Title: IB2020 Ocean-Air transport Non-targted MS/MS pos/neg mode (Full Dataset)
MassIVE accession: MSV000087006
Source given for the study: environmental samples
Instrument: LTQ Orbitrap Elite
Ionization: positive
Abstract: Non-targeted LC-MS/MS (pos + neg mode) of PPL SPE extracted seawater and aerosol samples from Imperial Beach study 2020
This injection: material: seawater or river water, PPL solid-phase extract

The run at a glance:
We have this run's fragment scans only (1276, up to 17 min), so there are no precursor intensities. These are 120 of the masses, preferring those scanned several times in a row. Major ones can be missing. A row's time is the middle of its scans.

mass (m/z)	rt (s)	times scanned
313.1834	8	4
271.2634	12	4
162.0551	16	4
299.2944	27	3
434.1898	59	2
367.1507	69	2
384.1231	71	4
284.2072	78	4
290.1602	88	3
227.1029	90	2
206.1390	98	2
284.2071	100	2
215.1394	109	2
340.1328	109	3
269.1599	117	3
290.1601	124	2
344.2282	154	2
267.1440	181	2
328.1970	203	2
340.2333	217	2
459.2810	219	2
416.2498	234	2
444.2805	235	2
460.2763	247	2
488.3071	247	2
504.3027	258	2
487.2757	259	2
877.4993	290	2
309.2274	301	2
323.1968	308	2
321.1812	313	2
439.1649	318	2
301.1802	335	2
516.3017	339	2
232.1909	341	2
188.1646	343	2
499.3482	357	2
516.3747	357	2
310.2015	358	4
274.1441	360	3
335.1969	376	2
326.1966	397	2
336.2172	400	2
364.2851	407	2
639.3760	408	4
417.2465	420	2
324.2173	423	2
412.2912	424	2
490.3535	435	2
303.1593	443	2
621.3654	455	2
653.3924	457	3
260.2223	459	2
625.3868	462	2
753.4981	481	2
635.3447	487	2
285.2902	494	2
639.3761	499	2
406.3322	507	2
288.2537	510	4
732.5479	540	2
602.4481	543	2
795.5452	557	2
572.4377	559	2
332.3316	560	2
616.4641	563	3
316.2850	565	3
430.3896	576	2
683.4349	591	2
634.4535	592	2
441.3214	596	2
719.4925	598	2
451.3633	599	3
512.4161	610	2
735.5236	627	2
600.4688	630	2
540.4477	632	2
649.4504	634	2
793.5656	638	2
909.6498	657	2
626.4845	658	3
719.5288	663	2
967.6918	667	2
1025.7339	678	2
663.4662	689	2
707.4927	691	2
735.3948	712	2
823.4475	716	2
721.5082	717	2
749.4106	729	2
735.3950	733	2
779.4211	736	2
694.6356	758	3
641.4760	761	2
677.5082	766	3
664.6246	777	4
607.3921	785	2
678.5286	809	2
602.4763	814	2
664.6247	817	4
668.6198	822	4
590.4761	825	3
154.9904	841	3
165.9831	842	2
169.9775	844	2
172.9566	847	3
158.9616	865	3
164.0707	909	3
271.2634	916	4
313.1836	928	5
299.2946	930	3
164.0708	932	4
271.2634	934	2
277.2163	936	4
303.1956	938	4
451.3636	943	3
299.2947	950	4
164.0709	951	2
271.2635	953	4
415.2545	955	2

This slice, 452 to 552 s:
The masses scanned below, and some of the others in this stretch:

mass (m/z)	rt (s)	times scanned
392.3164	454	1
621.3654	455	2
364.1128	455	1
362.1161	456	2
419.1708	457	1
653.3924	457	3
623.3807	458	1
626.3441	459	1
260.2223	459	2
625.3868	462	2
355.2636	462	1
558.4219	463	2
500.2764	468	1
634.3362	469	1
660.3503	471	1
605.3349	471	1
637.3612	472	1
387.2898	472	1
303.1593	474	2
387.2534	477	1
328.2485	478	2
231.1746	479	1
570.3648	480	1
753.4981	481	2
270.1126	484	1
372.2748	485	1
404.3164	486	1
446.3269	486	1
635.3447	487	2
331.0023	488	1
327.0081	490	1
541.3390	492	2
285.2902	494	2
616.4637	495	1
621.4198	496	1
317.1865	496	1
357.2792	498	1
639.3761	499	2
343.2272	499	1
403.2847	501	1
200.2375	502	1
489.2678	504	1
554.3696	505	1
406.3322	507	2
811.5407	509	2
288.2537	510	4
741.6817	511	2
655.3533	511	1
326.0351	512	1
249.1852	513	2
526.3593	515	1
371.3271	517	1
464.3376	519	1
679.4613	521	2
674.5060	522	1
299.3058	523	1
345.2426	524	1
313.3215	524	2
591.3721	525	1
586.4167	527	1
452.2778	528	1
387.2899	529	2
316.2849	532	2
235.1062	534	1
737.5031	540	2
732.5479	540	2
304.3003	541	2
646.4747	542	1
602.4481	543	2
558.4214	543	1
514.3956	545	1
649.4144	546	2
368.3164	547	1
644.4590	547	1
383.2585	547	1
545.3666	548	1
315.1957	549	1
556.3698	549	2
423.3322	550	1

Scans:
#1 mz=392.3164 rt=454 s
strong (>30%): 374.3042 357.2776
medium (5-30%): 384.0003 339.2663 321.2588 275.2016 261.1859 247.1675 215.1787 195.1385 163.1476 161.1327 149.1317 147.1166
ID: Likely formula C24H41NO3 ([M+H]+, ion C24H42NO3+). (p = 0.74). Likely class: Steroids and steroid derivatives.
Annotated peaks:
- 374.3042: C24H40NO2+ (loss of H2O)
- 357.2776: C24H37O2+ (loss of H2O + NH3)
- 339.2663: C24H35O+ (loss of 2 H2O + NH3)
- 247.1675: C16H23O2+
- 215.1787: C16H23+
- 163.1476: C12H19+
- 161.1327: C12H17+
- 149.1317: C11H17+
- 147.1166: C11H15+
Candidates for C24H41NO3 [M+H]+, with the chance of each:
- CC(CCC(=O)O)C1CCC2C3CCC4CC(N)CCC4(C)C3CC(O)C12C, p=0.18
- CC(CCC(=O)O)C1CCC2C3C(O)CC4CC(N)CCC4(C)C3CCC12C, p=0.11
- CC(CCC(=O)O)C1C(N)CC2C3CCC4CCCCC4(C)C3CC(O)C21C, p=0.04
- CC(CCC(=O)O)C1CCC2C3CCC4CC(O)CCC4(C)C3CC(N)C12C, p=0.03
- none of these, p=0.64

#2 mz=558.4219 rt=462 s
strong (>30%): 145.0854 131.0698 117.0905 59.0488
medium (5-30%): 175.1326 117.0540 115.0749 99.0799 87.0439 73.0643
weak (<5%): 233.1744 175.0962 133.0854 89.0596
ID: Tentatively PPG (9), CC(O)COC(C)COC(C)COC(C)COC(C)COC(C)COC(C)COC(C)COC(C)CO or a related isomer (C27H56O10, [M+NH4]+). (p = 0.67).
Annotated peaks:
- 233.1744: C12H25O4+
- 175.1326: C9H19O3+
- 175.0962: C8H15O4+
- 145.0854: C7H13O3+
- 131.0698: C6H11O3+
- 117.0905: C6H13O2+
- 117.0540: C5H9O3+
- 115.0749: C6H11O2+
- 99.0799: C6H11O+
- 87.0439: C4H7O2+
- 73.0643: C4H9O+
- 59.0488: C3H7O+
Candidates for C27H56O10 [M+NH4]+, with the chance of each:
- PPG (9), CC(O)COC(C)COC(C)COC(C)COC(C)COC(C)COC(C)COC(C)COC(C)CO, p=0.46
- none of these, p=0.54

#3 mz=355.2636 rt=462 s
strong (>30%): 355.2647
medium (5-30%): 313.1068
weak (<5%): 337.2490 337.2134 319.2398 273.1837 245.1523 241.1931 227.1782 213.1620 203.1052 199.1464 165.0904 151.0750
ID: Neutral losses: 2 H2O to 319.2398. Small ions: 151.0750 C9H11O2+. No formula scored well. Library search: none.

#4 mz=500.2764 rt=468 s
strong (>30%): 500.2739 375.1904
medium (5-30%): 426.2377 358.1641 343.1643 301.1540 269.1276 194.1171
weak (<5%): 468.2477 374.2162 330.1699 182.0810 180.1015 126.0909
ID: Best ion formula, uncertain: C27H38N3O6+. (p = 0.68).
Annotated peaks:
- 500.2739: precursor
- 426.2377: C24H32N3O4+ (loss of C3H6O2)
- 375.1904: C20H27N2O5+
- 358.1641: C20H24NO5+
- 343.1643: C19H23N2O4+
- 301.1540: C17H21N2O3+
- 269.1276: C16H17N2O2+
- 194.1171: C11H16NO2+
- 180.1015: C10H14NO2+

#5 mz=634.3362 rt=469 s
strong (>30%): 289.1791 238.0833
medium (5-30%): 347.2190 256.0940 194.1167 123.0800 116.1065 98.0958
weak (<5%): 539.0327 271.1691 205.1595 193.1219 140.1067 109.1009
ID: Small ions: 123.0800 C8H11O+, 116.1065 C6H14NO+, 98.0958 C6H12N+. Candidate ion formulas, none certain: C35H49NNaO8+ 0.37. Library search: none.

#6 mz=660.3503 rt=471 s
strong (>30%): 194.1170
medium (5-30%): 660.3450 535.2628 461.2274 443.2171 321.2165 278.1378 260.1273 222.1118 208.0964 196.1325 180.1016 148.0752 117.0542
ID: Small ions: 117.0542 C5H9O3+. Candidate ion formulas, none certain: C34H50N3O10+ 0.18. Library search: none.

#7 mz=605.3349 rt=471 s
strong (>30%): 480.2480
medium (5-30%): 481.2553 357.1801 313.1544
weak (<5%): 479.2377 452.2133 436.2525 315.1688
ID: Best ion formula, uncertain: C34H45N4O6+. This scan alone may not settle the call. (p = 0.69).
Annotated peaks:
- 480.2480: C27H34N3O5+
- 357.1801: C20H25N2O4+
- 313.1544: C18H21N2O3+

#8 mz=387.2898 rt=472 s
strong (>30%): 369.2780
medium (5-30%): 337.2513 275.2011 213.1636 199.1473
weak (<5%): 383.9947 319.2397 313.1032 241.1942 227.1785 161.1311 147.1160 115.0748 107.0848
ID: Likely Cholic Acid, Methyl Ester, COC(=O)CCC(C)C1CCC2C3C(O)CC4CC(O)CCC4(C)C3CC(O)C12C or a close isomer (C25H42O5, [M+H-2H2O]+). (p = 0.82). Likely class: Steroids and steroid derivatives.
Annotated peaks:
- 369.2780: C25H37O2+ (loss of H2O)
- 337.2513: C24H33O+
- 241.1942: C18H25+
- 213.1636: C16H21+
- 199.1473: C15H19+
- 161.1311: C12H17+
- 147.1160: C11H15+
- 115.0748: C6H11O2+
Candidates for C25H42O5 [M+H-2H2O]+, with the chance of each:
- Cholic Acid, Methyl Ester, COC(=O)CCC(C)C1CCC2C3C(O)CC4CC(O)CCC4(C)C3CC(O)C12C, p=0.18
- none of these, p=0.82

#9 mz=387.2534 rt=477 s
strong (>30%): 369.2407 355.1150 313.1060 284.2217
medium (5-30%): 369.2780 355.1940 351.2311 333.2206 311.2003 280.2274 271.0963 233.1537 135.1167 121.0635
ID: Best ion formula, uncertain: C24H35O4+. This scan alone may not settle the call.

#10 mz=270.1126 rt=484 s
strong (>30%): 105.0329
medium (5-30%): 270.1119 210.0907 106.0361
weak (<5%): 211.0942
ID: Likely formula C16H15NO3 ([M+H]+, ion C16H16NO3+). (p = 0.78). Likely class: Organooxygen compounds.
Annotated peaks:
- 270.1119: precursor
- 210.0907: C14H12NO+ (loss of C2H4O2)
- 105.0329: C7H5O+
Candidates for C16H15NO3 [M+H]+, with the chance of each:
- methyl 5-benzoyl-2,3-dihydro-1H-pyrrolizine-1-carboxylate, COC(=O)C1CCn2c(C(=O)c3ccccc3)ccc21, p=0.18
- methyl 1-benzoyl-2,3-dihydropyrrolizine-1-carboxylate, COC(=O)C1(C(=O)c2ccccc2)CCn2cccc21, p=0.03
- none of these, p=0.79

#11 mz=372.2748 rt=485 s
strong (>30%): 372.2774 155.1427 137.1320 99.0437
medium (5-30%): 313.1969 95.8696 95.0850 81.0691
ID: Candidate ion formulas, none certain: C20H38NO5+ 0.89. Under C20H38NO5+: fragment formulas: 155.1427 C10H19O+, 137.1320 C10H17+, 99.0437 C5H7O2+, 95.0850 C7H11+, 81.0691 C6H9+. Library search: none.

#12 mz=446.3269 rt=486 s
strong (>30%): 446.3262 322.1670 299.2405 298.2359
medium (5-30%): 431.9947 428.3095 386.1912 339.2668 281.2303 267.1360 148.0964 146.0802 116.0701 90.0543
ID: Best ion formula, uncertain: C27H44NO4+.

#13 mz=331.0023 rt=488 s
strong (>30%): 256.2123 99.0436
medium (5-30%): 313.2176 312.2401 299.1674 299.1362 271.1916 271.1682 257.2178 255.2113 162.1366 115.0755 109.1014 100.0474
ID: Small ions: 99.0436 C5H7O2+. No formula scored well. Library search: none.

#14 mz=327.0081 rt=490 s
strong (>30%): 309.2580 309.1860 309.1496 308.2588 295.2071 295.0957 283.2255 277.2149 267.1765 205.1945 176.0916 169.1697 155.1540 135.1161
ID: Best ion formula, uncertain: C9H19Cl3O4P+. This scan alone may not settle the call.

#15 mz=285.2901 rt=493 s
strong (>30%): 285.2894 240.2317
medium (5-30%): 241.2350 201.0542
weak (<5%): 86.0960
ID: Likely formula C17H36N2O ([M+H]+, ion C17H37N2O+). (p = 0.83).
Annotated peaks:
- 285.2894: precursor
- 240.2317: C15H30NO+ (loss of C2H7N)
Candidates for C17H36N2O [M+H]+, with the chance of each:
- N-[3-(Dimethylamino)propyl]dodecanamide, CCCCCCCCCCCC(=O)NCCCN(C)C, p=0.34
- N-[2-(dimethylamino)ethyl]tridecanamide, CCCCCCCCCCCCC(=O)NCCN(C)C, p=0.07
- N-[3-(ethylamino)propyl]dodecanamide, CCCCCCCCCCCC(=O)NCCCNCC, p=0.05
- none of these, p=0.54

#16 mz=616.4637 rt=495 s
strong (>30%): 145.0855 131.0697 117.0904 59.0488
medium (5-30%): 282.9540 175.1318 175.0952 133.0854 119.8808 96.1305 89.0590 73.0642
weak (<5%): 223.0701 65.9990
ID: [M+NH4]+ of C30H62O11; best candidate, uncertain: PPG (10), CC(O)COC(C)COC(C)COC(C)COC(C)COC(C)COC(C)COC(C)COC(C)COC(C)CO. (p = 0.52).
Annotated peaks:
- 175.1318: C9H19O3+
- 175.0952: C8H15O4+
- 145.0855: C7H13O3+
- 133.0854: C6H13O3+
- 131.0697: C6H11O3+
- 117.0904: C6H13O2+
- 89.0590: C4H9O2+
- 73.0642: C4H9O+
- 59.0488: C3H7O+
Candidates for C30H62O11 [M+NH4]+, with the chance of each:
- PPG (10), CC(O)COC(C)COC(C)COC(C)COC(C)COC(C)COC(C)COC(C)COC(C)COC(C)CO, p=0.52
- none of these, p=0.48

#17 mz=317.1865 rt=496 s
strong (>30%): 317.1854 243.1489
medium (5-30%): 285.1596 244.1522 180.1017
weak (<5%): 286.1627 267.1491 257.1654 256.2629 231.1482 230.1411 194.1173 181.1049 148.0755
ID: Tentatively CCC1=C(C)C(=O)NC1=Cc1[nH]c(C)c(CCC(=O)OC)c1C or a related isomer (C18H24N2O3, [M+H]+). (p = 0.51).
Annotated peaks:
- 317.1854: precursor
- 285.1596: C17H21N2O2+ (loss of CH4O)
- 243.1489: C15H19N2O+ (loss of C3H6O2)
- 180.1017: C10H14NO2+
Candidates for C18H24N2O3 [M+H]+, with the chance of each:
- CCC1=C(C)C(=O)NC1=Cc1[nH]c(C)c(CCC(=O)OC)c1C, p=0.14
- CCC1=C(C)C(=O)NC1=Cc1[nH]c(C)c(C)c1CCC(=O)OC, p=0.04
- none of these, p=0.82

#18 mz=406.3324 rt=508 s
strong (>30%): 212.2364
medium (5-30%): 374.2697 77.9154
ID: The ion is C25H44NO3+. (p = 0.90).
Annotated peaks:
- 212.2364: C14H30N+

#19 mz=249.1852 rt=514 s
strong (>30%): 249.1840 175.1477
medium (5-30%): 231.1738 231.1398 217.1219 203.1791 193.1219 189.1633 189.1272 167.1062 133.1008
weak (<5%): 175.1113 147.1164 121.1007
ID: The ion is C16H25O2+. (p = 1.00).
Annotated peaks:
- 249.1840: precursor
- 231.1738: C16H23O+ (loss of H2O)
- 203.1791: C15H23+ (loss of CH2O2)
- 193.1219: C12H17O2+ (loss of C4H8)
- 189.1633: C14H21+ (loss of C2H4O2)
- 189.1272: C13H17O+ (loss of C3H8O)
- 175.1477: C13H19+ (loss of C3H6O2)
- 175.1113: C12H15O+ (loss of C4H10O)
- 167.1062: C10H15O2+ (loss of C6H10)
- 147.1164: C11H15+
- 133.1008: C10H13+
- 121.1007: C9H13+

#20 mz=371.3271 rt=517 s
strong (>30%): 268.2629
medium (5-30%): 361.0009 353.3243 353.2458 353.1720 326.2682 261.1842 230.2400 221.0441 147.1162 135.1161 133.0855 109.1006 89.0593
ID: The ion is C21H43N2O3+. (p = 1.00).
Annotated peaks:
- 326.2682: C19H36NO3+ (loss of C2H7N)
- 268.2629: C17H34NO+
- 147.1162: C11H15+
- 135.1161: C10H15+
- 109.1006: C8H13+

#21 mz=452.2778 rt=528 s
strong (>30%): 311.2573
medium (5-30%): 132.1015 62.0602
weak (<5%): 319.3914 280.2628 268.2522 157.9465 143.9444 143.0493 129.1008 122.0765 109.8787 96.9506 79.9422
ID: Lipid: LPE 16:1 (C21H42NO7P, [M+H]+). The chain is known only by its carbons and double bonds.
Annotated peaks:
- 311.2573: C19H35O3+
- 132.1015: C6H14NO2+
- 62.0602: C2H8NO+

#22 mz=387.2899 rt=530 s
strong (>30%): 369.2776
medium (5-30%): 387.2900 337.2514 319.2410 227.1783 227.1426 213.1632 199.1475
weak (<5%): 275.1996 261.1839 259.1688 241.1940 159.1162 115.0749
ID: The ion is C25H39O3+. (p = 1.00). Likely class: Steroids and steroid derivatives.
Annotated peaks:
- 387.2900: precursor
- 369.2776: C25H37O2+ (loss of H2O)
- 337.2514: C24H33O+
- 319.2410: C24H31+
- 275.1996: C18H27O2+
- 227.1783: C17H23+
- 227.1426: C16H19O+
- 213.1632: C16H21+
- 199.1475: C15H19+
- 159.1162: C12H15+
- 115.0749: C6H11O2+

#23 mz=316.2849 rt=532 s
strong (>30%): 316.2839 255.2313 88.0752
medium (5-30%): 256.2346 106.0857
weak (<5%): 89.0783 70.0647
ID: Likely N,N-bis(2-hydroxyethyl)tetradecanamide, CCCCCCCCCCCCCC(=O)N(CCO)CCO or a close isomer (C18H37NO3, [M+H]+). (p = 0.72). Likely class: Fatty Acyls.
Annotated peaks:
- 316.2839: precursor
- 255.2313: C16H31O2+ (loss of C2H7NO)
- 106.0857: C4H12NO2+
- 88.0752: C4H10NO+
- 70.0647: C4H8N+

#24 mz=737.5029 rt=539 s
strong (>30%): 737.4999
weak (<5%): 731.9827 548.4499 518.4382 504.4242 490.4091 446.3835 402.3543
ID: The ion is C36H74NaO13+. This ion alone may not settle the call.

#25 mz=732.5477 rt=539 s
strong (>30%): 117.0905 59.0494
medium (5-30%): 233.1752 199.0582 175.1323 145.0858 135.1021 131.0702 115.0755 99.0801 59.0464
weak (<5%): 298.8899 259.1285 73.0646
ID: Likely PPG (12), CC(O)COC(C)COC(C)COC(C)COC(C)COC(C)COC(C)COC(C)COC(C)COC(C)COC(C)COC(C)CO (C36H74O13, [M+NH4]+). (p = 0.85). Likely class: Organooxygen compounds.
Annotated peaks:
- 175.1323: C9H19O3+
- 145.0858: C7H13O3+
- 131.0702: C6H11O3+
- 117.0905: C6H13O2+
- 115.0755: C6H11O2+
- 99.0801: C6H11O+
- 73.0646: C4H9O+
- 59.0494: C3H7O+
Candidates for C36H74O13 [M+NH4]+, with the chance of each:
- PPG (12), CC(O)COC(C)COC(C)COC(C)COC(C)COC(C)COC(C)COC(C)COC(C)COC(C)COC(C)COC(C)CO, p=0.85
- none of these, p=0.15

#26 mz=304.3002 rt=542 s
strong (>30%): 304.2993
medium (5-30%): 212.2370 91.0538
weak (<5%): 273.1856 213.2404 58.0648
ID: Benzododecinium, CCCCCCCCCCCC[N+](C)(C)Cc1ccccc1 or a close isomer (C21H38N, [M]+). (p = 0.96). Likely class: Benzene and substituted derivatives.
Annotated peaks:
- 304.2993: precursor
- 212.2370: C14H30N+ (loss of C7H8)
- 91.0538: C7H7+
- 58.0648: C3H8N+

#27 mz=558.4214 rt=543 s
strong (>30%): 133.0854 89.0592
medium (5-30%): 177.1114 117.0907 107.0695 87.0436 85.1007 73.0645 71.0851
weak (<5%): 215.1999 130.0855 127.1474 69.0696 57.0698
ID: [M+NH4]+ of C27H56O10; best candidate, uncertain: CCCCCCCCCOCCOCCOCCOCCOCCOCCOCCOCCOCCO. (p = 0.54). Likely class: Organooxygen compounds.
Annotated peaks:
- 177.1114: C8H17O4+
- 133.0854: C6H13O3+
- 117.0907: C6H13O2+
- 107.0695: C4H11O3+
- 89.0592: C4H9O2+
- 87.0436: C4H7O2+
- 85.1007: C6H13+
- 73.0645: C4H9O+
- 71.0851: C5H11+
Candidates for C27H56O10 [M+NH4]+, with the chance of each:
- CCCCCCCCCOCCOCCOCCOCCOCCOCCOCCOCCOCCO, p=0.54
- none of these, p=0.46

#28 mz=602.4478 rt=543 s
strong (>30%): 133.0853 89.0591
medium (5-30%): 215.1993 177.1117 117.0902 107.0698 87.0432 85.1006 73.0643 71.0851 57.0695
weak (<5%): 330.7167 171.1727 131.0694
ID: [M+NH4]+ of C29H60O11; best candidate, uncertain: CCCCCCCCCOCCOCCOCCOCCOCCOCCOCCOCCOCCOCCO. (p = 0.60).
Annotated peaks:
- 215.1993: C13H27O2+
- 177.1117: C8H17O4+
- 171.1727: C11H23O+
- 133.0853: C6H13O3+
- 131.0694: C6H11O3+
- 117.0902: C6H13O2+
- 107.0698: C4H11O3+
- 89.0591: C4H9O2+
- 87.0432: C4H7O2+
- 85.1006: C6H13+
- 73.0643: C4H9O+
- 71.0851: C5H11+
- 57.0695: C4H9+
Candidates for C29H60O11 [M+NH4]+, with the chance of each:
- CCCCCCCCCOCCOCCOCCOCCOCCOCCOCCOCCOCCOCCO, p=0.60
- none of these, p=0.40

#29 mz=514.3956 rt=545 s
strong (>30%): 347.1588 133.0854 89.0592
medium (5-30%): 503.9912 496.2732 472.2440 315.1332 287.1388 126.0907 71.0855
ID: The ion is C25H56NO9+. This scan alone may not settle the call.

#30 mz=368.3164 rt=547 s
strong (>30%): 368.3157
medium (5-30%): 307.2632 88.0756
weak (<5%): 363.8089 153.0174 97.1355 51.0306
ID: Best ion formula, uncertain: C22H42NO3+.

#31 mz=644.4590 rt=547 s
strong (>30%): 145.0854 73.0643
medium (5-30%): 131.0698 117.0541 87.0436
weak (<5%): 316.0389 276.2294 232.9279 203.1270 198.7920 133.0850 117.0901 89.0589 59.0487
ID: Likely formula C31H62O12 ([M+NH4]+, ion C31H66NO12+). (p = 0.72).
Annotated peaks:
- 145.0854: C7H13O3+
- 131.0698: C6H11O3+
- 117.0541: C5H9O3+
- 87.0436: C4H7O2+
- 73.0643: C4H9O+

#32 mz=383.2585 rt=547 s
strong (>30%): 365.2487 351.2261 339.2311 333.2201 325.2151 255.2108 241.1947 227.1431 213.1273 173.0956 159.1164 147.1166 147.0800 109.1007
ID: Best ion formula, uncertain: C25H35O3+. (p = 0.87).
Annotated peaks:
- 339.2311: C23H31O2+ (loss of C2H4O)
- 333.2201: C24H29O+
- 325.2151: C22H29O2+ (loss of C3H6O)
- 255.2108: C19H27+
- 241.1947: C18H25+
- 227.1431: C16H19O+
- 213.1273: C15H17O+
- 173.0956: C12H13O+
- 159.1164: C12H15+
- 147.1166: C11H15+
- 147.0800: C10H11O+
- 109.1007: C8H13+
Candidates, with the chance of each:
- CC(=C1C=CC(=O)O1)C1CCC2C3CC=C4CC(O)CCC4(C)C3CCC12C as [M+H]+, p=0.12
- Ophiobolin A, CC(C)=CC1CC(C)C2(CCC3(C)CC4C(C(=O)CC4(C)O)C(C=O)=CCC32)O1 as [M+H-H2O]+, p=0.10
- Ophiobolin P, CC(C)=CC=CC(C)C1CCC2(C)CC3C4C(=CCC12)C(=O)OC4(O)CC3(C)O as [M+H-H2O]+, p=0.04
- none of these, p=0.74

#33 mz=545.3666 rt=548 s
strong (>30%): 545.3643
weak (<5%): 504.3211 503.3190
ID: Likely formula C27H54O9 ([M+Na]+, ion C27H54NaO9+). (p = 0.84). Likely class: Organooxygen compounds. This ion alone may not settle the call.
Annotated peaks:
- 545.3643: precursor
- 503.3190: C24H48NaO9+ (loss of C3H6)

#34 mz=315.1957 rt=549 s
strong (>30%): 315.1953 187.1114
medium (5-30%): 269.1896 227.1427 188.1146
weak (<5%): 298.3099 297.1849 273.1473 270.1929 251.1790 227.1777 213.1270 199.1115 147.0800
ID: Putatively 1,4a-dimethyl-9-oxo-7-propan-2-yl-3,4,10,10a-tetrahydro-2H-phenanthrene-1-carboxylic acid (C20H26O3, [M+H]+): CC(C)c1ccc2c(c1)C(=O)CC1C(C)(C(=O)O)CCCC21C.
Annotated peaks:
- 315.1953: precursor
- 273.1473: C17H21O3+ (loss of C3H6)
- 269.1896: C19H25O+ (loss of CH2O2)
- 251.1790: C19H23+ (loss of CH2O2 + H2O)
- 227.1777: C17H23+ (loss of C3H4O3)
- 227.1427: C16H19O+ (loss of C4H8O2)
- 213.1270: C15H17O+
- 199.1115: C14H15O+
- 187.1114: C13H15O+
- 147.0800: C10H11O+

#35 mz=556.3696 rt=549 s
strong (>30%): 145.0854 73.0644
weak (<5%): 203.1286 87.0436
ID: Likely formula C26H50O11 ([M+NH4]+, ion C26H54NO11+). (p = 0.74).
Annotated peaks:
- 145.0854: C7H13O3+
- 73.0644: C4H9O+

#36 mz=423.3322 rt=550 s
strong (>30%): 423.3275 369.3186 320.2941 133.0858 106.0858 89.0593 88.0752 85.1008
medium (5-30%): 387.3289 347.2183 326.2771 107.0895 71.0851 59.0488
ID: Small ions: 133.0858 C6H13O3+, 106.0858 C4H12NO2+, 89.0593 C4H9O2+, 88.0752 C4H10NO+, 85.1008 C6H13+, 71.0851 C5H11+, 59.0488 C3H7O+. Commonly read as 133.0858 (polyethylene glycol unit), 89.0593 (polyethylene glycol unit), though other structures fit. No formula scored well. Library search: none.

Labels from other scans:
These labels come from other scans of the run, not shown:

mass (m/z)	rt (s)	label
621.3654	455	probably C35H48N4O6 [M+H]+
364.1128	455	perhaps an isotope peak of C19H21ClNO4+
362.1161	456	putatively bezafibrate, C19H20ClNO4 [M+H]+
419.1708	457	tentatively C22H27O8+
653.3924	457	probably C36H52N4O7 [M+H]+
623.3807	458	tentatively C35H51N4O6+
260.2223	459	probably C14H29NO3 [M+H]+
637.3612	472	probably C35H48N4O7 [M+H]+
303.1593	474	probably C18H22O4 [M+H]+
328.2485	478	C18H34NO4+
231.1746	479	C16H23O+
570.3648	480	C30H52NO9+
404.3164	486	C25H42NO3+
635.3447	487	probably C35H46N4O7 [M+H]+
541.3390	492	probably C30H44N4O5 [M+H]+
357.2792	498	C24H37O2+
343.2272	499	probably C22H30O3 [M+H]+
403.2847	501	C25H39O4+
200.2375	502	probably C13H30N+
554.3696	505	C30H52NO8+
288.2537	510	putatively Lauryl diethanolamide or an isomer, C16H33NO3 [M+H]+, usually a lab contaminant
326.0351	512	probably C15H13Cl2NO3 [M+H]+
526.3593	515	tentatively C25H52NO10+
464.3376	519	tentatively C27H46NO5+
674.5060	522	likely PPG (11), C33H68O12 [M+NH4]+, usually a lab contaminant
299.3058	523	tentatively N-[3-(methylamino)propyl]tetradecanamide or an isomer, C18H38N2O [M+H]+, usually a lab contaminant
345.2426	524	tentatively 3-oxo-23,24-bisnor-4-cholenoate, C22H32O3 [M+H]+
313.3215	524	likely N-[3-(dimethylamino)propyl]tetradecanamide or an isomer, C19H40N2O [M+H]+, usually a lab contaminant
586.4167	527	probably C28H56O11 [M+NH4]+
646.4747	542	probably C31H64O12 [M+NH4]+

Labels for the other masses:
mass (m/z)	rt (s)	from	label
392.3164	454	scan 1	probably C24H41NO3 [M+H]+
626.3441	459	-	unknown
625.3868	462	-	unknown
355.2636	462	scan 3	unknown
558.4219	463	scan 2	tentatively PPG (9) or an isomer, C27H56O10 [M+NH4]+, usually a lab contaminant
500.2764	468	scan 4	tentatively C27H38N3O6+
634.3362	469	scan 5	unknown
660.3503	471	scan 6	unknown
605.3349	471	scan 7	tentatively C34H45N4O6+
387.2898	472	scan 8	likely Cholic Acid, Methyl Ester or an isomer, C25H42O5 [M+H-2H2O]+
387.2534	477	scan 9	tentatively C24H35O4+
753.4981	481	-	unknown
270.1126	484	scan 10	probably C16H15NO3 [M+H]+
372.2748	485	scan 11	unknown
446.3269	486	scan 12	tentatively C27H44NO4+
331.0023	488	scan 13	unknown
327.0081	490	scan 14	tentatively C9H19Cl3O4P+
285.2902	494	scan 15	probably C17H36N2O [M+H]+
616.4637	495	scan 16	tentatively PPG (10), C30H62O11 [M+NH4]+, usually a lab contaminant
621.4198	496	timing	probably [M+Na]+ of the molecule that gives 616.4637 (tentatively PPG (10)), usually a lab contaminant
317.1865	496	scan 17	tentatively CCC1=C(C)C(=O)NC1=Cc1[nH]c(C)c(CCC(=O)OC)c1C or an isomer, C18H24N2O3 [M+H]+
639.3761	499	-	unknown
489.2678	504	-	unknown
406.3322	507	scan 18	C25H44NO3+
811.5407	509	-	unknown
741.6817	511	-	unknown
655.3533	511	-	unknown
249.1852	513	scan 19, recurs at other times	C16H25O2+ (perhaps background, or a peak's tail)
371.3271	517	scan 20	C21H43N2O3+
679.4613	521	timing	probably [M+Na]+ of the molecule that gives 674.5060 (likely PPG (11)), usually a lab contaminant
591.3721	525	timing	probably [M+Na]+ of the molecule that gives 586.4167 (C28H56O11)
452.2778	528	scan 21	LPE 16:1, C21H42NO7P [M+H]+
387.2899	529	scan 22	C25H39O3+
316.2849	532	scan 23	likely N,N-bis(2-hydroxyethyl)tetradecanamide or an isomer, C18H37NO3 [M+H]+, usually a lab contaminant
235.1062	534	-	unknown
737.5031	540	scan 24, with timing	probably [M+Na]+ of the molecule that gives 732.5479 (likely PPG (12)), usually a lab contaminant
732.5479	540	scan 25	likely PPG (12), C36H74O13 [M+NH4]+, usually a lab contaminant
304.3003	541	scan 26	Benzododecinium or an isomer, C21H38N [M]+, usually a lab contaminant
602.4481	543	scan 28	tentatively CCCCCCCCCOCCOCCOCCOCCOCCOCCOCCOCCOCCOCCO, C29H60O11 [M+NH4]+, usually a lab contaminant
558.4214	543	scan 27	tentatively CCCCCCCCCOCCOCCOCCOCCOCCOCCOCCOCCOCCO, C27H56O10 [M+NH4]+, usually a lab contaminant
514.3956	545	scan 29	probably C25H56NO9+
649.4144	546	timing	probably [M+Na]+ of the molecule that gives 644.4590 (C31H62O12)
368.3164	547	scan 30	tentatively C22H42NO3+
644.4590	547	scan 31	probably C31H62O12 [M+NH4]+
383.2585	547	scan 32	tentatively C25H35O3+
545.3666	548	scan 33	probably C27H54O9 [M+Na]+
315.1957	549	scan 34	putatively 1,4a-dimethyl-9-oxo-7-propan-2-yl-3,4,10,10a-tetrahydro-2H-phenanthrene-1-carboxylic acid, C20H26O3 [M+H]+
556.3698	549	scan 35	probably C26H50O11 [M+NH4]+
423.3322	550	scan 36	unknown

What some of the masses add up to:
- At 495 s, 2 masses probably come from one molecule, tentatively PPG (10) (C30H62O11), usually a lab contaminant: 616.4637 [M+NH4]+ and 621.4198 [M+Na]+.
- At 522 s, 2 masses probably come from one molecule, likely PPG (11) (C33H68O12), usually a lab contaminant: 674.5060 [M+NH4]+ and 679.4613 [M+Na]+.
- At 527 s, 2 masses probably come from one molecule, C28H56O11: 586.4167 [M+NH4]+ and 591.3721 [M+Na]+.
- At 540 s, 2 masses probably come from one molecule, likely PPG (12) (C36H74O13), usually a lab contaminant: 732.5479 [M+NH4]+ and 737.5031 [M+Na]+.
- At 547 s, 2 masses probably come from one molecule, C31H62O12: 644.4590 [M+NH4]+ and 649.4144 [M+Na]+.